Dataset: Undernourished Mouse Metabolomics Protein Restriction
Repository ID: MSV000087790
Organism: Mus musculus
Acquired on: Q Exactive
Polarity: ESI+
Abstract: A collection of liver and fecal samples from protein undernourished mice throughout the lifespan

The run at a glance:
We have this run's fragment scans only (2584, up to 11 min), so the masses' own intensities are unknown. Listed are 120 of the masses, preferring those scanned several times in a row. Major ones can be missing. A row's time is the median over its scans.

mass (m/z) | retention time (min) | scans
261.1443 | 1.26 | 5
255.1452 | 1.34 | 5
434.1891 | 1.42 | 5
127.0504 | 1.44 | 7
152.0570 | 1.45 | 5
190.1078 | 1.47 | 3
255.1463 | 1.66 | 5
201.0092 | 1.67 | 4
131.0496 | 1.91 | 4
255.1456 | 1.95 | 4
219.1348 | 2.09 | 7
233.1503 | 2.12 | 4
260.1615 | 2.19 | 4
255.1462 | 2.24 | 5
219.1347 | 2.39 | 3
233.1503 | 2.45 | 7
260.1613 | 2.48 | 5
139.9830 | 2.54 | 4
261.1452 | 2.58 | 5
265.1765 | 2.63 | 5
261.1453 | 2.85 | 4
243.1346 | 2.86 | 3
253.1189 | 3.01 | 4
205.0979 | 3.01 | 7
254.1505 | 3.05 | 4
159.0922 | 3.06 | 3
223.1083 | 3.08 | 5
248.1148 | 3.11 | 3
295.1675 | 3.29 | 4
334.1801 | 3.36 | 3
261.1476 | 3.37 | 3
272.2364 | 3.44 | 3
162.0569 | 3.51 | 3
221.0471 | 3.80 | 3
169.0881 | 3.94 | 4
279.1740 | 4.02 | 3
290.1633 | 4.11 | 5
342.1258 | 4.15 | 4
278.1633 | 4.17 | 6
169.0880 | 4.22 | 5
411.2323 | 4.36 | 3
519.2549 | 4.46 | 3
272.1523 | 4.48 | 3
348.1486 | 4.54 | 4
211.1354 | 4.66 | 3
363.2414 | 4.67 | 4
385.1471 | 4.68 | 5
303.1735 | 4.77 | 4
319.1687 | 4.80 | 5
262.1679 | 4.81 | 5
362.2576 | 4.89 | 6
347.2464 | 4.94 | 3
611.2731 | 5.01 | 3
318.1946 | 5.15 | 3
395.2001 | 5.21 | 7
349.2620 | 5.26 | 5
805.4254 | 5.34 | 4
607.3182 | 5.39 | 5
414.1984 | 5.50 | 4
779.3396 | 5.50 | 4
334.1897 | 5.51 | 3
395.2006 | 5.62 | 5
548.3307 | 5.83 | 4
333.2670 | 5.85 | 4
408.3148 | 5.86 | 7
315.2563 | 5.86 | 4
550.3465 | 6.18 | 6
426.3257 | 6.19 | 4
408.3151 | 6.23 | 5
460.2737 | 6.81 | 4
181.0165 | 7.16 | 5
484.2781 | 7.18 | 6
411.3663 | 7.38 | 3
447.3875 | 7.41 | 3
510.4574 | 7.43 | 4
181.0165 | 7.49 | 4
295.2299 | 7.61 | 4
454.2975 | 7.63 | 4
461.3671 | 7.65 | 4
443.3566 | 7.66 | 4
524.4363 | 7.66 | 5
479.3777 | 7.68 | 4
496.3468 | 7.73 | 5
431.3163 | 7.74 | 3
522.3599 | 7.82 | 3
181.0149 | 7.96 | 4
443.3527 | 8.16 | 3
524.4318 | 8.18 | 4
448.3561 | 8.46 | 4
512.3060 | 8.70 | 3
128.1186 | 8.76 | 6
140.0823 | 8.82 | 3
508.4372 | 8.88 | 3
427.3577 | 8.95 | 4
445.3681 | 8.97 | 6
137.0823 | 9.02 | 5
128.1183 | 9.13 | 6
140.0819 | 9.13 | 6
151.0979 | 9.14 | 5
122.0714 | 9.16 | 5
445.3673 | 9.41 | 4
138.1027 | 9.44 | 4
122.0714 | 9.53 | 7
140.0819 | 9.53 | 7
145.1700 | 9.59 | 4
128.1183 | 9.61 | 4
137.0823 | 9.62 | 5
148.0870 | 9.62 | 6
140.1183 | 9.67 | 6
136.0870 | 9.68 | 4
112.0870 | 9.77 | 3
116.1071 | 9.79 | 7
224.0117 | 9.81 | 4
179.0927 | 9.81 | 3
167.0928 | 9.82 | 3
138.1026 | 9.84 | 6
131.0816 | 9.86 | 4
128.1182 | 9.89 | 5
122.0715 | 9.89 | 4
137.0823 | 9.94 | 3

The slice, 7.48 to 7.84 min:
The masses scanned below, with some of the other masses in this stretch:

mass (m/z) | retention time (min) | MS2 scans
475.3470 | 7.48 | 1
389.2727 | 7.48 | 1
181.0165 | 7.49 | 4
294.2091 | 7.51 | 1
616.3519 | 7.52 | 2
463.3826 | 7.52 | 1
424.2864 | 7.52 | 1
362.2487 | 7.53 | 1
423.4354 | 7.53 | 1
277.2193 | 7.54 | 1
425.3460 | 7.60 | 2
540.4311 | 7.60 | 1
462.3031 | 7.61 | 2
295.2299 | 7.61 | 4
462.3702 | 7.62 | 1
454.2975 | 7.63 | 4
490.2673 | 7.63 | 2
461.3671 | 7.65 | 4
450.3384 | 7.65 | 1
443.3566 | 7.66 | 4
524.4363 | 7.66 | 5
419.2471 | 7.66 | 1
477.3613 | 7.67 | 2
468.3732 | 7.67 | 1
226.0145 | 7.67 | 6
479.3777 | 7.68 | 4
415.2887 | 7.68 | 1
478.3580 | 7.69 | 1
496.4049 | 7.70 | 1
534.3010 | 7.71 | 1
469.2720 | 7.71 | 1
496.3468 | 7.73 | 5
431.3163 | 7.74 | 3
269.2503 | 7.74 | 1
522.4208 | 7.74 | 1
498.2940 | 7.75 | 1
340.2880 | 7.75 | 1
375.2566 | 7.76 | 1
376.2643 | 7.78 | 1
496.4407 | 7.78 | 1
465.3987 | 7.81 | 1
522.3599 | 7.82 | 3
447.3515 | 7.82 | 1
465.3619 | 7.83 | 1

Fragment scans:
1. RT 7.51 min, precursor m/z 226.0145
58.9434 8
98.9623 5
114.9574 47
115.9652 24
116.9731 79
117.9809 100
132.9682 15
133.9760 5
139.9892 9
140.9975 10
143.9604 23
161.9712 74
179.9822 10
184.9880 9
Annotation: Reads as inorganic or metal-containing ion.

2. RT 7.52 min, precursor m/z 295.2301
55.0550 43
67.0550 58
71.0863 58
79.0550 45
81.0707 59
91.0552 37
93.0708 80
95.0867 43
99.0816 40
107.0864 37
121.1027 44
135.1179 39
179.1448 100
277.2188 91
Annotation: Tentative composition C18H31O3+.
Peaks:
- 55.0550 C4H7+
- 67.0550 C5H7+
- 71.0863 C5H11+
- 79.0550 C6H7+
- 81.0707 C6H9+
- 91.0552 C7H7+
- 93.0708 C7H9+
- 95.0867 C7H11+
- 99.0816 C6H11O+
- 107.0864 C8H11+
- 121.1027 C9H13+
- 135.1179 C10H15+
- 179.1448 C12H19O+
- 277.2188 C18H29O2+

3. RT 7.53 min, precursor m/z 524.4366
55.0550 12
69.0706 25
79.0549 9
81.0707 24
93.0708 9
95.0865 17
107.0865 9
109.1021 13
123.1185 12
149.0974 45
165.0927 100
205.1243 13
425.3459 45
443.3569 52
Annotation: Tentative composition C31H58NO5+. A better scan would help confirm this.
Peaks:
- 55.0550 C4H7+
- 69.0706 C5H9+
- 79.0549 C6H7+
- 81.0707 C6H9+
- 93.0708 C7H9+
- 95.0865 C7H11+
- 107.0865 C8H11+
- 109.1021 C8H13+
- 123.1185 C9H15+
- 149.0974 C10H13O+
- 165.0927 C10H13O2+
- 205.1243 C13H17O2+
- 425.3459 C29H45O2+
- 443.3569 C29H47O3+

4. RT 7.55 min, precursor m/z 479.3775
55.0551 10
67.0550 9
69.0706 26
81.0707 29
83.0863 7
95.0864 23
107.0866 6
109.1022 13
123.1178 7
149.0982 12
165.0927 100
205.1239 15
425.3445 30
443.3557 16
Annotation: Tentatively Cc1c(C)c2c(c(C)c1O)CCC(C)(CCCC(C)CCCC(C)(O)CCC(O)C(C)(C)O)O2 or a related isomer (C29H50O5, [M+H]+).
Structure candidates for C29H50O5 [M+H]+, most likely first:
- Cc1c(C)c2c(c(C)c1O)CCC(C)(CCCC(C)CCCC(C)(O)CCC(O)C(C)(C)O)O2 (0.12)
- CCC(O)C(O)CCC(C)(O)CCCC(C)CCCC1(C)CCc2c(C)c(O)c(C)c(C)c2O1 (0.06)
- Cc1c(C)c2c(c(C)c1O)CCC(C)(CCCC(CO)CCCC(CO)CCCC(C)CO)O2 (0.04)
- not listed (0.78)
Peaks:
- 55.0551 C4H7+
- 67.0550 C5H7+
- 69.0706 C5H9+
- 81.0707 C6H9+
- 83.0863 C6H11+
- 95.0864 C7H11+
- 107.0866 C8H11+
- 109.1022 C8H13+
- 123.1178 C9H15+
- 149.0982 C10H13O+
- 165.0927 C10H13O2+
- 205.1239 C13H17O2+
- 425.3445 C29H45O2+
- 443.3557 C29H47O3+

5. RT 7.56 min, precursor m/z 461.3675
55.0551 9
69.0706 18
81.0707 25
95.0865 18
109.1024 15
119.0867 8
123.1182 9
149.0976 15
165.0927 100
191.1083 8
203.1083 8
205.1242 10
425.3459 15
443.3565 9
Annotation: Elutes with scan 4, and the two masses fit one molecule, C29H50O5, as [M+H]+ there and [M+H-H2O]+ here. That would make the ion C29H49O4+.
Structure candidates for C29H48O4 [M+H]+, most likely first:
- 13'-carboxy-alpha-tocopherol, Cc1c(C)c2c(c(C)c1O)CCC(C)(CCCC(C)CCCC(C)CCCC(C)C(=O)O)O2 (0.26)
- not listed (0.74)
Peaks:
- 55.0551 C4H7+
- 69.0706 C5H9+
- 81.0707 C6H9+
- 95.0865 C7H11+
- 109.1024 C8H13+
- 119.0867 C9H11+
- 123.1182 C9H15+
- 149.0976 C10H13O+
- 165.0927 C10H13O2+
- 191.1083 C12H15O2+
- 203.1083 C13H15O2+
- 205.1242 C13H17O2+
- 425.3459 C29H45O2+
- 443.3565 C29H47O3+

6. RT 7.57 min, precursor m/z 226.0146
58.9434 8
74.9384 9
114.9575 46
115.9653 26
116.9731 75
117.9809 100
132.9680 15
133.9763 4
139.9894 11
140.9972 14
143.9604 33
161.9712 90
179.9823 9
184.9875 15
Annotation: Reads as inorganic or metal-containing ion.

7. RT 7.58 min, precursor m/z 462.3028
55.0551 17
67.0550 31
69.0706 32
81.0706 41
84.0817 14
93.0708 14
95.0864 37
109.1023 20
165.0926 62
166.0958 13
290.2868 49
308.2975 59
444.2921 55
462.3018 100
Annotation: Mass differences fit H2O to 444.2921. Formula candidates: C30H40NO3+ 0.63; C23H45NO6P+ 0.34. Under C30H40NO3+: assigned ions: 444.2921 C30H38NO2+, 165.0926 C10H13O2+, 109.1023 C8H13+, 95.0864 C7H11+, 93.0708 C7H9+, 84.0817 C5H10N+, 81.0706 C6H9+, 69.0706 C5H9+, 67.0550 C5H7+, 55.0551 C4H7+. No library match.

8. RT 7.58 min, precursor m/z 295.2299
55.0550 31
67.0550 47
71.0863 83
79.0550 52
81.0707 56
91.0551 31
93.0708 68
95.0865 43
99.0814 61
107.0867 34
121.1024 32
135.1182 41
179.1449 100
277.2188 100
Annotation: A weak lead: FA 18:3;O, C18H30O3, [M+H]+.
Peaks:
- 55.0550 C4H7+
- 67.0550 C5H7+
- 71.0863 C5H11+
- 79.0550 C6H7+
- 81.0707 C6H9+
- 91.0551 C7H7+
- 93.0708 C7H9+
- 95.0865 C7H11+
- 99.0814 C6H11O+
- 107.0867 C8H11+
- 121.1024 C9H13+
- 135.1182 C10H15+
- 179.1449 C12H19O+
- 277.2188 C18H29O2+

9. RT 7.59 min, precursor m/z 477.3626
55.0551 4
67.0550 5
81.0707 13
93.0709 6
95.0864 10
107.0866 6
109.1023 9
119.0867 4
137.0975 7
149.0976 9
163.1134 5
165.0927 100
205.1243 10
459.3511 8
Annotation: Likely formula C29H48O5 ([M+H]+, ion C29H49O5+). Class: Prenol lipids. A better scan would help confirm this.
Structure candidates for C29H48O5 [M+H]+, most likely first:
- CC1=C(C)C(=O)C(CCC(C)(O)CCCC(C)CCCC(C)CCCC(C)C(=O)O)=C(C)C1=O (0.15)
- Cc1c(C)c2c(c(C)c1O)CCC(C)(CCCC(C)CCCC(C)(O)CCCC(C)C(=O)O)O2 (in silico) (0.10)
- not listed (0.75)
Peaks:
- 55.0551 C4H7+
- 67.0550 C5H7+
- 81.0707 C6H9+
- 93.0709 C7H9+
- 95.0864 C7H11+
- 107.0866 C8H11+
- 109.1023 C8H13+
- 119.0867 C9H11+
- 137.0975 C9H13O+
- 149.0976 C10H13O+
- 163.1134 C11H15O+
- 165.0927 C10H13O2+
- 205.1243 C13H17O2+
- 459.3511 C29H47O4+

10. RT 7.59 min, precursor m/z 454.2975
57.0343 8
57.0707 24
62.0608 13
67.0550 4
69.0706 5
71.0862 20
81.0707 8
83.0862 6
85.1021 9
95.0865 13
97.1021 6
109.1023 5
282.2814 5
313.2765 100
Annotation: Probably LPE 16:0, C21H44NO7P, as [M+H]+. A better scan would help confirm this.
Peaks:
- 57.0343 C3H5O+
- 57.0707 C4H9+
- 62.0608 C2H8NO+
- 67.0550 C5H7+
- 69.0706 C5H9+
- 71.0862 C5H11+
- 81.0707 C6H9+
- 83.0862 C6H11+
- 85.1021 C6H13+
- 95.0865 C7H11+
- 97.1021 C7H13+
- 109.1023 C8H13+
- 282.2814 C18H36NO+
- 313.2765 C19H37O3+

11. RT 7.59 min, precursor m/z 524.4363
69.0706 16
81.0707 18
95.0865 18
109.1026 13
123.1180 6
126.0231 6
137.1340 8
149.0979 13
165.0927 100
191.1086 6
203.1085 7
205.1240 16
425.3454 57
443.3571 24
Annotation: Tentative composition C31H58NO5+. A better scan would help confirm this.
Peaks:
- 69.0706 C5H9+
- 81.0707 C6H9+
- 95.0865 C7H11+
- 109.1026 C8H13+
- 123.1180 C9H15+
- 137.1340 C10H17+
- 149.0979 C10H13O+
- 165.0927 C10H13O2+
- 191.1086 C12H15O2+
- 203.1085 C13H15O2+
- 205.1240 C13H17O2+
- 425.3454 C29H45O2+
- 443.3571 C29H47O3+

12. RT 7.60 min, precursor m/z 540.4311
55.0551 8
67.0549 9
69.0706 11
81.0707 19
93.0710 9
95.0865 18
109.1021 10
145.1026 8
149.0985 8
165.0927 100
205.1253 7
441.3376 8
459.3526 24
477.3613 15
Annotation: Composition C31H58NO6+; not identified further. A better scan would help confirm this.
Peaks:
- 55.0551 C4H7+
- 67.0549 C5H7+
- 69.0706 C5H9+
- 81.0707 C6H9+
- 93.0710 C7H9+
- 95.0865 C7H11+
- 109.1021 C8H13+
- 145.1026 C11H13+
- 165.0927 C10H13O2+
- 441.3376 C29H45O3+
- 459.3526 C29H47O4+
- 477.3613 C29H49O5+

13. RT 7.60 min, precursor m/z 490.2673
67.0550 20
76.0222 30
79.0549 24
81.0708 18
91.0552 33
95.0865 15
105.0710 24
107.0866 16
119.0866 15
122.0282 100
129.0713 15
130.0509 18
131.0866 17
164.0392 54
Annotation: Small ions: 107.0866 C8H11+, 95.0865 C7H11+, 81.0708 C6H9+, 79.0549 C6H7+, 67.0550 C5H7+. Formula candidates: C24H44NO5S2+ 0.10. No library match.

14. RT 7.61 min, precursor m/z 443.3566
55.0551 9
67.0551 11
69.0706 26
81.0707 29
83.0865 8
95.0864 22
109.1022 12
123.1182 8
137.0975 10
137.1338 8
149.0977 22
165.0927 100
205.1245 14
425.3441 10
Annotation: Elutes with scan 4, and together they fit one molecule, C29H50O5, as [M+H]+ there and [M+H-2H2O]+ here. The ion is then C29H47O3+.
Peaks:
- 55.0551 C4H7+
- 67.0551 C5H7+
- 69.0706 C5H9+
- 81.0707 C6H9+
- 83.0865 C6H11+
- 95.0864 C7H11+
- 109.1022 C8H13+
- 123.1182 C9H15+
- 137.0975 C9H13O+
- 137.1338 C10H17+
- 149.0977 C10H13O+
- 165.0927 C10H13O2+
- 205.1245 C13H17O2+
- 425.3441 C29H45O2+

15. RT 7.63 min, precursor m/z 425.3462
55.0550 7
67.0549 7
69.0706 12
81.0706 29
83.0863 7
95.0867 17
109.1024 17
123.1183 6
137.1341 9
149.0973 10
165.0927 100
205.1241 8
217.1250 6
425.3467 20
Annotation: Tentative composition C29H45O2+. A better scan would help confirm this.
Structure candidates, most likely first:
- alpha-Tocotrienol, CC(C)=CCCC(C)=CCCC(C)=CCCC1(C)CCc2c(C)c(O)c(C)c(C)c2O1 as [M+H]+ (0.36)
- C=C(CCC=C(C)CCC=C(C)CCC=C(C)C)CCc1c(C)c(O)c(C)c(C)c1O as [M+H]+ (0.05)
- CC(C)=CCCC(C)=CCCC(C)=CCCC(C)(O)CCc1c(C)c(O)c(C)c(C)c1O as [M+H-H2O]+ (0.04)
- C=CC(=C(C)CCC=C(C)CCCC(C)C)C1(C)CCc2c(C)c(O)c(C)c(C)c2O1 as [M+H]+ (0.03)
- CC(C)=CCCC(C)=CCCC(C)=CCCC(C)(O)CCc1c(C)c(C)c(O)c(O)c1C as [M+H-H2O]+ (0.03)
- not listed (0.49)
Peaks:
- 55.0550 C4H7+
- 67.0549 C5H7+
- 69.0706 C5H9+
- 81.0706 C6H9+
- 83.0863 C6H11+
- 95.0867 C7H11+
- 109.1024 C8H13+
- 123.1183 C9H15+
- 137.1341 C10H17+
- 149.0973 C10H13O+
- 165.0927 C10H13O2+
- 205.1241 C13H17O2+
- 217.1250 C14H17O2+
- 425.3467 C29H45O2+ (precursor)

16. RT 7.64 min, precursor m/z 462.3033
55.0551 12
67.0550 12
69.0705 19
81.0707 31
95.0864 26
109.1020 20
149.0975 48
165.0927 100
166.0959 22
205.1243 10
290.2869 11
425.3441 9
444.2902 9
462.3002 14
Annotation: Small ions: 109.1020 C8H13+, 95.0864 C7H11+, 81.0707 C6H9+, 69.0705 C5H9+, 67.0550 C5H7+, 55.0551 C4H7+. No formula scored well. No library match.

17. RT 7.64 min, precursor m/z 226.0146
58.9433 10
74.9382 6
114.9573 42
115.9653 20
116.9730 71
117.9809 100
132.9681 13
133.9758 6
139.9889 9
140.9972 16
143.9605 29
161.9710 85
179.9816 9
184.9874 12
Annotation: Reads as inorganic or metal-containing ion.

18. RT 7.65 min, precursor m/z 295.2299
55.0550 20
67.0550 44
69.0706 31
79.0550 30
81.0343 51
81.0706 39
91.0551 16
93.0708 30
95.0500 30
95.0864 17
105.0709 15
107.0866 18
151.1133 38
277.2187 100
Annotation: Composition C18H31O3+; not identified further.
Peaks:
- 55.0550 C4H7+
- 67.0550 C5H7+
- 69.0706 C5H9+
- 79.0550 C6H7+
- 81.0343 C5H5O+
- 81.0706 C6H9+
- 91.0551 C7H7+
- 93.0708 C7H9+
- 95.0500 C6H7O+
- 95.0864 C7H11+
- 105.0709 C8H9+
- 107.0866 C8H11+
- 151.1133 C10H15O+
- 277.2187 C18H29O2+

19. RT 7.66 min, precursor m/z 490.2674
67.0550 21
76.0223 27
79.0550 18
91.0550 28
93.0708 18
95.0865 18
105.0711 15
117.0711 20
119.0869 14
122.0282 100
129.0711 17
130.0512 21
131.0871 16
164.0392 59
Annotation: Small ions: 95.0865 C7H11+, 93.0708 C7H9+, 79.0550 C6H7+, 67.0550 C5H7+. Formula candidates: C24H44NO5S2+ 0.10. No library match.

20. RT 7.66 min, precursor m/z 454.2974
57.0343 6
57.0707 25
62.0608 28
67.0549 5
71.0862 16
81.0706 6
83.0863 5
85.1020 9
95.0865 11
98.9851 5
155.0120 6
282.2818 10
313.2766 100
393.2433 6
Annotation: Probably LPE 16:0, C21H44NO7P, as [M+H]+. A better scan would help confirm this.
Peaks:
- 57.0343 C3H5O+
- 57.0707 C4H9+
- 62.0608 C2H8NO+
- 67.0549 C5H7+
- 71.0862 C5H11+
- 81.0706 C6H9+
- 83.0863 C6H11+
- 85.1020 C6H13+
- 95.0865 C7H11+
- 98.9851 H4O4P+
- 282.2818 C18H36NO+
- 313.2766 C19H37O3+
- 393.2433 C19H38O6P+

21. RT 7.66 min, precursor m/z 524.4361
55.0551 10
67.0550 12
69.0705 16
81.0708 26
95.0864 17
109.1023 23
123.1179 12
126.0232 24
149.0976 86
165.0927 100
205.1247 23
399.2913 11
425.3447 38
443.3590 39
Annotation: Tentative composition C31H58NO5+. A better scan would help confirm this.
Peaks:
- 55.0551 C4H7+
- 67.0550 C5H7+
- 69.0705 C5H9+
- 81.0708 C6H9+
- 95.0864 C7H11+
- 109.1023 C8H13+
- 123.1179 C9H15+
- 149.0976 C10H13O+
- 165.0927 C10H13O2+
- 205.1247 C13H17O2+
- 425.3447 C29H45O2+

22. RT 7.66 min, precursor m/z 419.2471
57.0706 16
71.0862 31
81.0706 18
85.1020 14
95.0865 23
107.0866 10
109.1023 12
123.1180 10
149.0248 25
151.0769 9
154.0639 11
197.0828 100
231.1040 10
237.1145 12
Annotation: Likely formula C24H34O6 ([M+H]+, ion C24H35O6+). Class: Prenol lipids. A better scan would help confirm this.
Structure candidates for C24H34O6 [M+H]+, most likely first:
- COC1=C(OC)C(=O)C(CC=C(C)CCC=C(C)CCCC(C)C(=O)O)=C(C)C1=O (in silico) (0.10)
- not listed (0.90)
Peaks:
- 57.0706 C4H9+
- 71.0862 C5H11+
- 81.0706 C6H9+
- 85.1020 C6H13+
- 95.0865 C7H11+
- 107.0866 C8H11+
- 109.1023 C8H13+
- 123.1180 C9H15+
- 149.0248 C8H5O3+
- 151.0769 C9H11O2+
- 197.0828 C10H13O4+
- 231.1040 C14H15O3+
- 237.1145 C13H17O4+

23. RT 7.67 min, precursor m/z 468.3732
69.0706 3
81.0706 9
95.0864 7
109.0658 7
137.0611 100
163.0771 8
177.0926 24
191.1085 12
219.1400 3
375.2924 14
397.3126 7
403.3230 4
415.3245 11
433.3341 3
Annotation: Likely formula C27H46O5 ([M+NH4]+, ion C27H50NO5+). A better scan would help confirm this.
Peaks:
- 81.0706 C6H9+
- 95.0864 C7H11+
- 109.0658 C7H9O+
- 137.0611 C8H9O2+
- 163.0771 C10H11O2+
- 177.0926 C11H13O2+
- 191.1085 C12H15O2+
- 375.2924 C24H39O3+
- 397.3126 C27H41O2+
- 415.3245 C27H43O3+

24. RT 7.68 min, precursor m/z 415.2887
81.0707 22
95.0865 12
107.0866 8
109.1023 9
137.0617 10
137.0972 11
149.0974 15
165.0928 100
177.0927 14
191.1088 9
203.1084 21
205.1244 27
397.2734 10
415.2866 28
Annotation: Tentative composition C26H39O4+. A better scan would help confirm this.
Structure candidates for C26H38O4 [M+H]+, most likely first:
- 11'-Carboxy-alpha-tocotrienol, CC(=CCCC1(C)CCc2c(C)c(O)c(C)c(C)c2O1)CCC=C(C)CCC(=O)O (0.33)
- not listed (0.67)
Peaks:
- 81.0707 C6H9+
- 95.0865 C7H11+
- 107.0866 C8H11+
- 109.1023 C8H13+
- 137.0617 C8H9O2+
- 137.0972 C9H13O+
- 149.0974 C10H13O+
- 165.0928 C10H13O2+
- 177.0927 C11H13O2+
- 191.1088 C12H15O2+
- 203.1084 C13H15O2+
- 205.1244 C13H17O2+
- 397.2734 C26H37O3+
- 415.2866 C26H39O4+ (precursor)

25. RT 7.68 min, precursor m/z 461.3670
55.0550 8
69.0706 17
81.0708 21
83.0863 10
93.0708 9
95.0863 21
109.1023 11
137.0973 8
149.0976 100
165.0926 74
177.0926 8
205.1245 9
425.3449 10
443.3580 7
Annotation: Elutes with scan 4, and together they fit one molecule, C29H50O5, as [M+H]+ there and [M+H-H2O]+ here. The ion is then C29H49O4+.
Structure candidates for C29H48O4 [M+H]+, most likely first:
- 13'-carboxy-alpha-tocopherol, Cc1c(C)c2c(c(C)c1O)CCC(C)(CCCC(C)CCCC(C)CCCC(C)C(=O)O)O2 (0.26)
- not listed (0.74)
Peaks:
- 55.0550 C4H7+
- 69.0706 C5H9+
- 81.0708 C6H9+
- 83.0863 C6H11+
- 93.0708 C7H9+
- 95.0863 C7H11+
- 109.1023 C8H13+
- 137.0973 C9H13O+
- 149.0976 C10H13O+
- 165.0926 C10H13O2+
- 177.0926 C11H13O2+
- 205.1245 C13H17O2+
- 425.3449 C29H45O2+

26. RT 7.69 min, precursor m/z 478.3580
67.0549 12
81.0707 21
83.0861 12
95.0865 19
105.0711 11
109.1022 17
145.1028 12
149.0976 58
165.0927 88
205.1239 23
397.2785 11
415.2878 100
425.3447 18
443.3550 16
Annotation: Tentative composition C29H49O5+. The selected precursor is its M+1 isotope peak.

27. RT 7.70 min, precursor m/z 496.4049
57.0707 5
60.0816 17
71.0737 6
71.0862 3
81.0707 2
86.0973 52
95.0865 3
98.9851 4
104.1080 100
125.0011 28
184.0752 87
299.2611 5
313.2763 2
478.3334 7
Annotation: Appears at about the same time as scan 4, and the two masses fit one molecule, C29H50O5, as [M+H]+ there and [M+NH4]+ here. Going by this scan only: Small ions: 104.1080 C5H14NO+, 86.0973 C5H12N+, 60.0816 C3H10N+, 57.0707 C4H9+. No formula scored well. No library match.

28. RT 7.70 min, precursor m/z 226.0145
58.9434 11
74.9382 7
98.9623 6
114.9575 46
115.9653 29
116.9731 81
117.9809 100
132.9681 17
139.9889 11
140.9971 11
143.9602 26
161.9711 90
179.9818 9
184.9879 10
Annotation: Reads as inorganic or metal-containing ion.

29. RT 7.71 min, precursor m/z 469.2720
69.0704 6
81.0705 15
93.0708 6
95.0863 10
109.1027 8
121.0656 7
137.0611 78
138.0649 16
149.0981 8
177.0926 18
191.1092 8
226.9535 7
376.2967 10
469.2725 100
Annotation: Small ions: 109.1027 C8H13+, 95.0863 C7H11+, 93.0708 C7H9+, 81.0705 C6H9+, 69.0704 C5H9+. No formula scored well. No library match.

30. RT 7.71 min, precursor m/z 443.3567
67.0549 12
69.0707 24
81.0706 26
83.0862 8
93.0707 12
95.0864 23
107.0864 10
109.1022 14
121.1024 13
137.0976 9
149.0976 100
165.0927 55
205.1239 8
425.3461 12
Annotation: Elutes with scan 4, and together they fit one molecule, C29H50O5, as [M+H]+ there and [M+H-2H2O]+ here. So this ion is probably C29H47O3+.
Peaks:
- 67.0549 C5H7+
- 69.0707 C5H9+
- 81.0706 C6H9+
- 83.0862 C6H11+
- 93.0707 C7H9+
- 95.0864 C7H11+
- 107.0864 C8H11+
- 109.1022 C8H13+
- 121.1024 C9H13+
- 137.0976 C9H13O+
- 149.0976 C10H13O+
- 165.0927 C10H13O2+
- 205.1239 C13H17O2+
- 425.3461 C29H45O2+

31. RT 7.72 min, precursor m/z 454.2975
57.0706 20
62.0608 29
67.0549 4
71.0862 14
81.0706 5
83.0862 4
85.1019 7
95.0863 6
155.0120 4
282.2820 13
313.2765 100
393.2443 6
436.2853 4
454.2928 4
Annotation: Probably LPE 16:0, C21H44NO7P, as [M+H]+. A better scan would help confirm this.
Peaks:
- 57.0706 C4H9+
- 62.0608 C2H8NO+
- 71.0862 C5H11+
- 81.0706 C6H9+
- 83.0862 C6H11+
- 85.1019 C6H13+
- 95.0863 C7H11+
- 282.2820 C18H36NO+
- 313.2765 C19H37O3+
- 393.2443 C19H38O6P+
- 436.2853 C21H43NO6P+
- 454.2928 C21H45NO7P+ (precursor)

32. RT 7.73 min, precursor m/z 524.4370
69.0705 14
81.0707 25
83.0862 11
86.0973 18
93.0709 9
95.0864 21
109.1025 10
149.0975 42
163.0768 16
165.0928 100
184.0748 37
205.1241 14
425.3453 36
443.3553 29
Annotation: Small ions: 109.1025 C8H13+, 95.0864 C7H11+, 93.0709 C7H9+, 86.0973 C5H12N+, 83.0862 C6H11+, 81.0707 C6H9+, 69.0705 C5H9+. Formula candidates: C31H58NO5+ 0.16. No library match.

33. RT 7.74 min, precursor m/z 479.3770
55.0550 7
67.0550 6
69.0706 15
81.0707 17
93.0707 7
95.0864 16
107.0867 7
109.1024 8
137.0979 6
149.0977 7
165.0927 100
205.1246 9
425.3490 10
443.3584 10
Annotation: Likely formula C29H50O5 ([M+H]+, ion C29H51O5+). Class: Prenol lipids.
Structure candidates for C29H50O5 [M+H]+, most likely first:
- Cc1c(C)c2c(c(C)c1O)CCC(C)(CCCC(C)CCCC(C)(O)CCC(O)C(C)(C)O)O2 (0.28)
- Cc1c(C)c2c(c(C)c1O)CCC(C)(CCCC(CO)CCCC(CO)CCCC(C)CO)O2 (0.11)
- CCC(O)C(O)CCC(C)(O)CCCC(C)CCCC1(C)CCc2c(C)c(O)c(C)c(C)c2O1 (0.08)
- not listed (0.53)
Peaks:
- 55.0550 C4H7+
- 67.0550 C5H7+
- 69.0706 C5H9+
- 81.0707 C6H9+
- 93.0707 C7H9+
- 95.0864 C7H11+
- 107.0867 C8H11+
- 109.1024 C8H13+
- 137.0979 C9H13O+
- 149.0977 C10H13O+
- 165.0927 C10H13O2+
- 205.1246 C13H17O2+

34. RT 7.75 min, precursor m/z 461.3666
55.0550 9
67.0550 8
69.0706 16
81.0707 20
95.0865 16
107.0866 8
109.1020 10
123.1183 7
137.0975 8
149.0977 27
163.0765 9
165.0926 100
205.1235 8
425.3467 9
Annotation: Appears at about the same time as scan 4, and together they fit one molecule, C29H50O5, as [M+H]+ there and [M+H-H2O]+ here. So this ion is probably C29H49O4+.
Structure candidates for C29H48O4 [M+H]+, most likely first:
- 13'-carboxy-alpha-tocopherol, Cc1c(C)c2c(c(C)c1O)CCC(C)(CCCC(C)CCCC(C)CCCC(C)C(=O)O)O2 (0.26)
- not listed (0.74)
Peaks:
- 55.0550 C4H7+
- 67.0550 C5H7+
- 69.0706 C5H9+
- 81.0707 C6H9+
- 95.0865 C7H11+
- 107.0866 C8H11+
- 109.1020 C8H13+
- 123.1183 C9H15+
- 137.0975 C9H13O+
- 149.0977 C10H13O+
- 163.0765 C10H11O2+
- 165.0926 C10H13O2+
- 205.1235 C13H17O2+
- 425.3467 C29H45O2+

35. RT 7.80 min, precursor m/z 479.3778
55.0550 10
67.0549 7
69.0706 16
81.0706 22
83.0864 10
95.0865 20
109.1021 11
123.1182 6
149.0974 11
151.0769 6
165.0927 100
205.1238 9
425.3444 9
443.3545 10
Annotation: Likely formula C29H50O5 ([M+H]+, ion C29H51O5+).
Structure candidates for C29H50O5 [M+H]+, most likely first:
- Cc1c(C)c2c(c(C)c1O)CCC(C)(CCCC(C)CCCC(C)(O)CCC(O)C(C)(C)O)O2 (0.28)
- Cc1c(C)c2c(c(C)c1O)CCC(C)(CCCC(CO)CCCC(CO)CCCC(C)CO)O2 (0.11)
- CCC(O)C(O)CCC(C)(O)CCCC(C)CCCC1(C)CCc2c(C)c(O)c(C)c(C)c2O1 (0.08)
- not listed (0.53)
Peaks:
- 55.0550 C4H7+
- 67.0549 C5H7+
- 69.0706 C5H9+
- 81.0706 C6H9+
- 83.0864 C6H11+
- 95.0865 C7H11+
- 109.1021 C8H13+
- 123.1182 C9H15+
- 149.0974 C10H13O+
- 151.0769 C9H11O2+
- 165.0927 C10H13O2+
- 205.1238 C13H17O2+
- 425.3444 C29H45O2+
- 443.3545 C29H47O3+

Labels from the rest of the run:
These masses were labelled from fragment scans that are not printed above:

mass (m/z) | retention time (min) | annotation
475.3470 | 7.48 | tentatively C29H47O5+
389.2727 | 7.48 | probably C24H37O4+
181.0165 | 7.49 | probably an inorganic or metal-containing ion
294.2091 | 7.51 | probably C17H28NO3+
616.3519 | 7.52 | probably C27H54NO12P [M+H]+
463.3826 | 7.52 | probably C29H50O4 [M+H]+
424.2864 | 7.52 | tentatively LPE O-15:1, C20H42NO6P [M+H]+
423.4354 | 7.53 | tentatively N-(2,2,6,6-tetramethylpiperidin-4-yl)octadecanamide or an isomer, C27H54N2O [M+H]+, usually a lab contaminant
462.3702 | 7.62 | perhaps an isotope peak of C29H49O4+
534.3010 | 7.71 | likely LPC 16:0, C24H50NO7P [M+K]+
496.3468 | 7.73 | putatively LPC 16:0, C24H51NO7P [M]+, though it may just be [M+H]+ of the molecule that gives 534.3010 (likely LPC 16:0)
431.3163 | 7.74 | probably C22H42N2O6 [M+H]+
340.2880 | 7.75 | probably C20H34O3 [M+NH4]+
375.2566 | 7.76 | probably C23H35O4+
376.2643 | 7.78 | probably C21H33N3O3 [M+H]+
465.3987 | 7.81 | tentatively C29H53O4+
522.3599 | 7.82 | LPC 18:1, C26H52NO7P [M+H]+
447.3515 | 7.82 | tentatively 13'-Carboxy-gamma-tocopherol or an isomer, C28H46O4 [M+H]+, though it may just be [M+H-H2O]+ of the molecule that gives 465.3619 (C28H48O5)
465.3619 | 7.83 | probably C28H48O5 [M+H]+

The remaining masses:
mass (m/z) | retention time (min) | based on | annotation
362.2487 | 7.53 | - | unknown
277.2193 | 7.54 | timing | probably [M+H-H2O]+ of the molecule that gives 295.2299 (tentatively FA 18:3;O)
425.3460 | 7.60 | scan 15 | tentatively C29H45O2+
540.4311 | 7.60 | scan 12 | probably C31H58NO6+
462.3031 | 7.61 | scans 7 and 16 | unknown
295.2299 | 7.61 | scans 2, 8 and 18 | tentatively FA 18:3;O, C18H30O3 [M+H]+
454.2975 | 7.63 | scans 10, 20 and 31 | likely LPE 16:0, C21H44NO7P [M+H]+
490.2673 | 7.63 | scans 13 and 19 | unknown
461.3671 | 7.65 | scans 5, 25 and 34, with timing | probably [M+H-H2O]+ of the molecule that gives 479.3777 (C29H50O5)
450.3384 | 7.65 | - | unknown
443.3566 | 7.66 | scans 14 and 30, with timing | probably [M+H-2H2O]+ of the molecule that gives 479.3777 (C29H50O5)
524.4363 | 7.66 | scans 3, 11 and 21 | tentatively C31H58NO5+
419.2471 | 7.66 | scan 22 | probably C24H34O6 [M+H]+
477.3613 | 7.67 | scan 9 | probably C29H48O5 [M+H]+
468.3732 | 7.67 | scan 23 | probably C27H46O5 [M+NH4]+
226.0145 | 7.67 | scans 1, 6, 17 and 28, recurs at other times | probably an inorganic or metal-containing ion (perhaps background, or a peak's tail)
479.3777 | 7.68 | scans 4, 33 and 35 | tentatively Cc1c(C)c2c(c(C)c1O)CCC(C)(CCCC(C)CCCC(C)(O)CCC(O)C(C)(C)O)O2 or an isomer, C29H50O5 [M+H]+
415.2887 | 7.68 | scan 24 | tentatively C26H39O4+
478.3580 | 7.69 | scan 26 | perhaps an isotope peak of C29H49O5+
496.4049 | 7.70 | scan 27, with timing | probably [M+NH4]+ of the molecule that gives 479.3777 (C29H50O5)
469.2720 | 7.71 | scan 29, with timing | probably [M+K]+ of the molecule that gives 431.3163 (C22H42N2O6)
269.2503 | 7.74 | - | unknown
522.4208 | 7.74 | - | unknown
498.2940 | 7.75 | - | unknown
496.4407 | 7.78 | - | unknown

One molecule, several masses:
- At 7.61 min, 2 masses probably come from one molecule, tentatively FA 18:3;O (C18H30O3): 295.2299 [M+H]+ and 277.2193 [M+H-H2O]+.
- At 7.68 min, 4 masses probably come from one molecule, tentatively Cc1c(C)c2c(c(C)c1O)CCC(C)(CCCC(C)CCCC(C)(O)CCC(O)C(C)(C)O)O2 or an isomer (C29H50O5): 479.3777 [M+H]+, 496.4049 [M+NH4]+, 461.3671 [M+H-H2O]+ and 443.3566 [M+H-2H2O]+.
- At 7.74 min, 2 masses probably come from one molecule, C22H42N2O6: 431.3163 [M+H]+ and 469.2720 [M+K]+.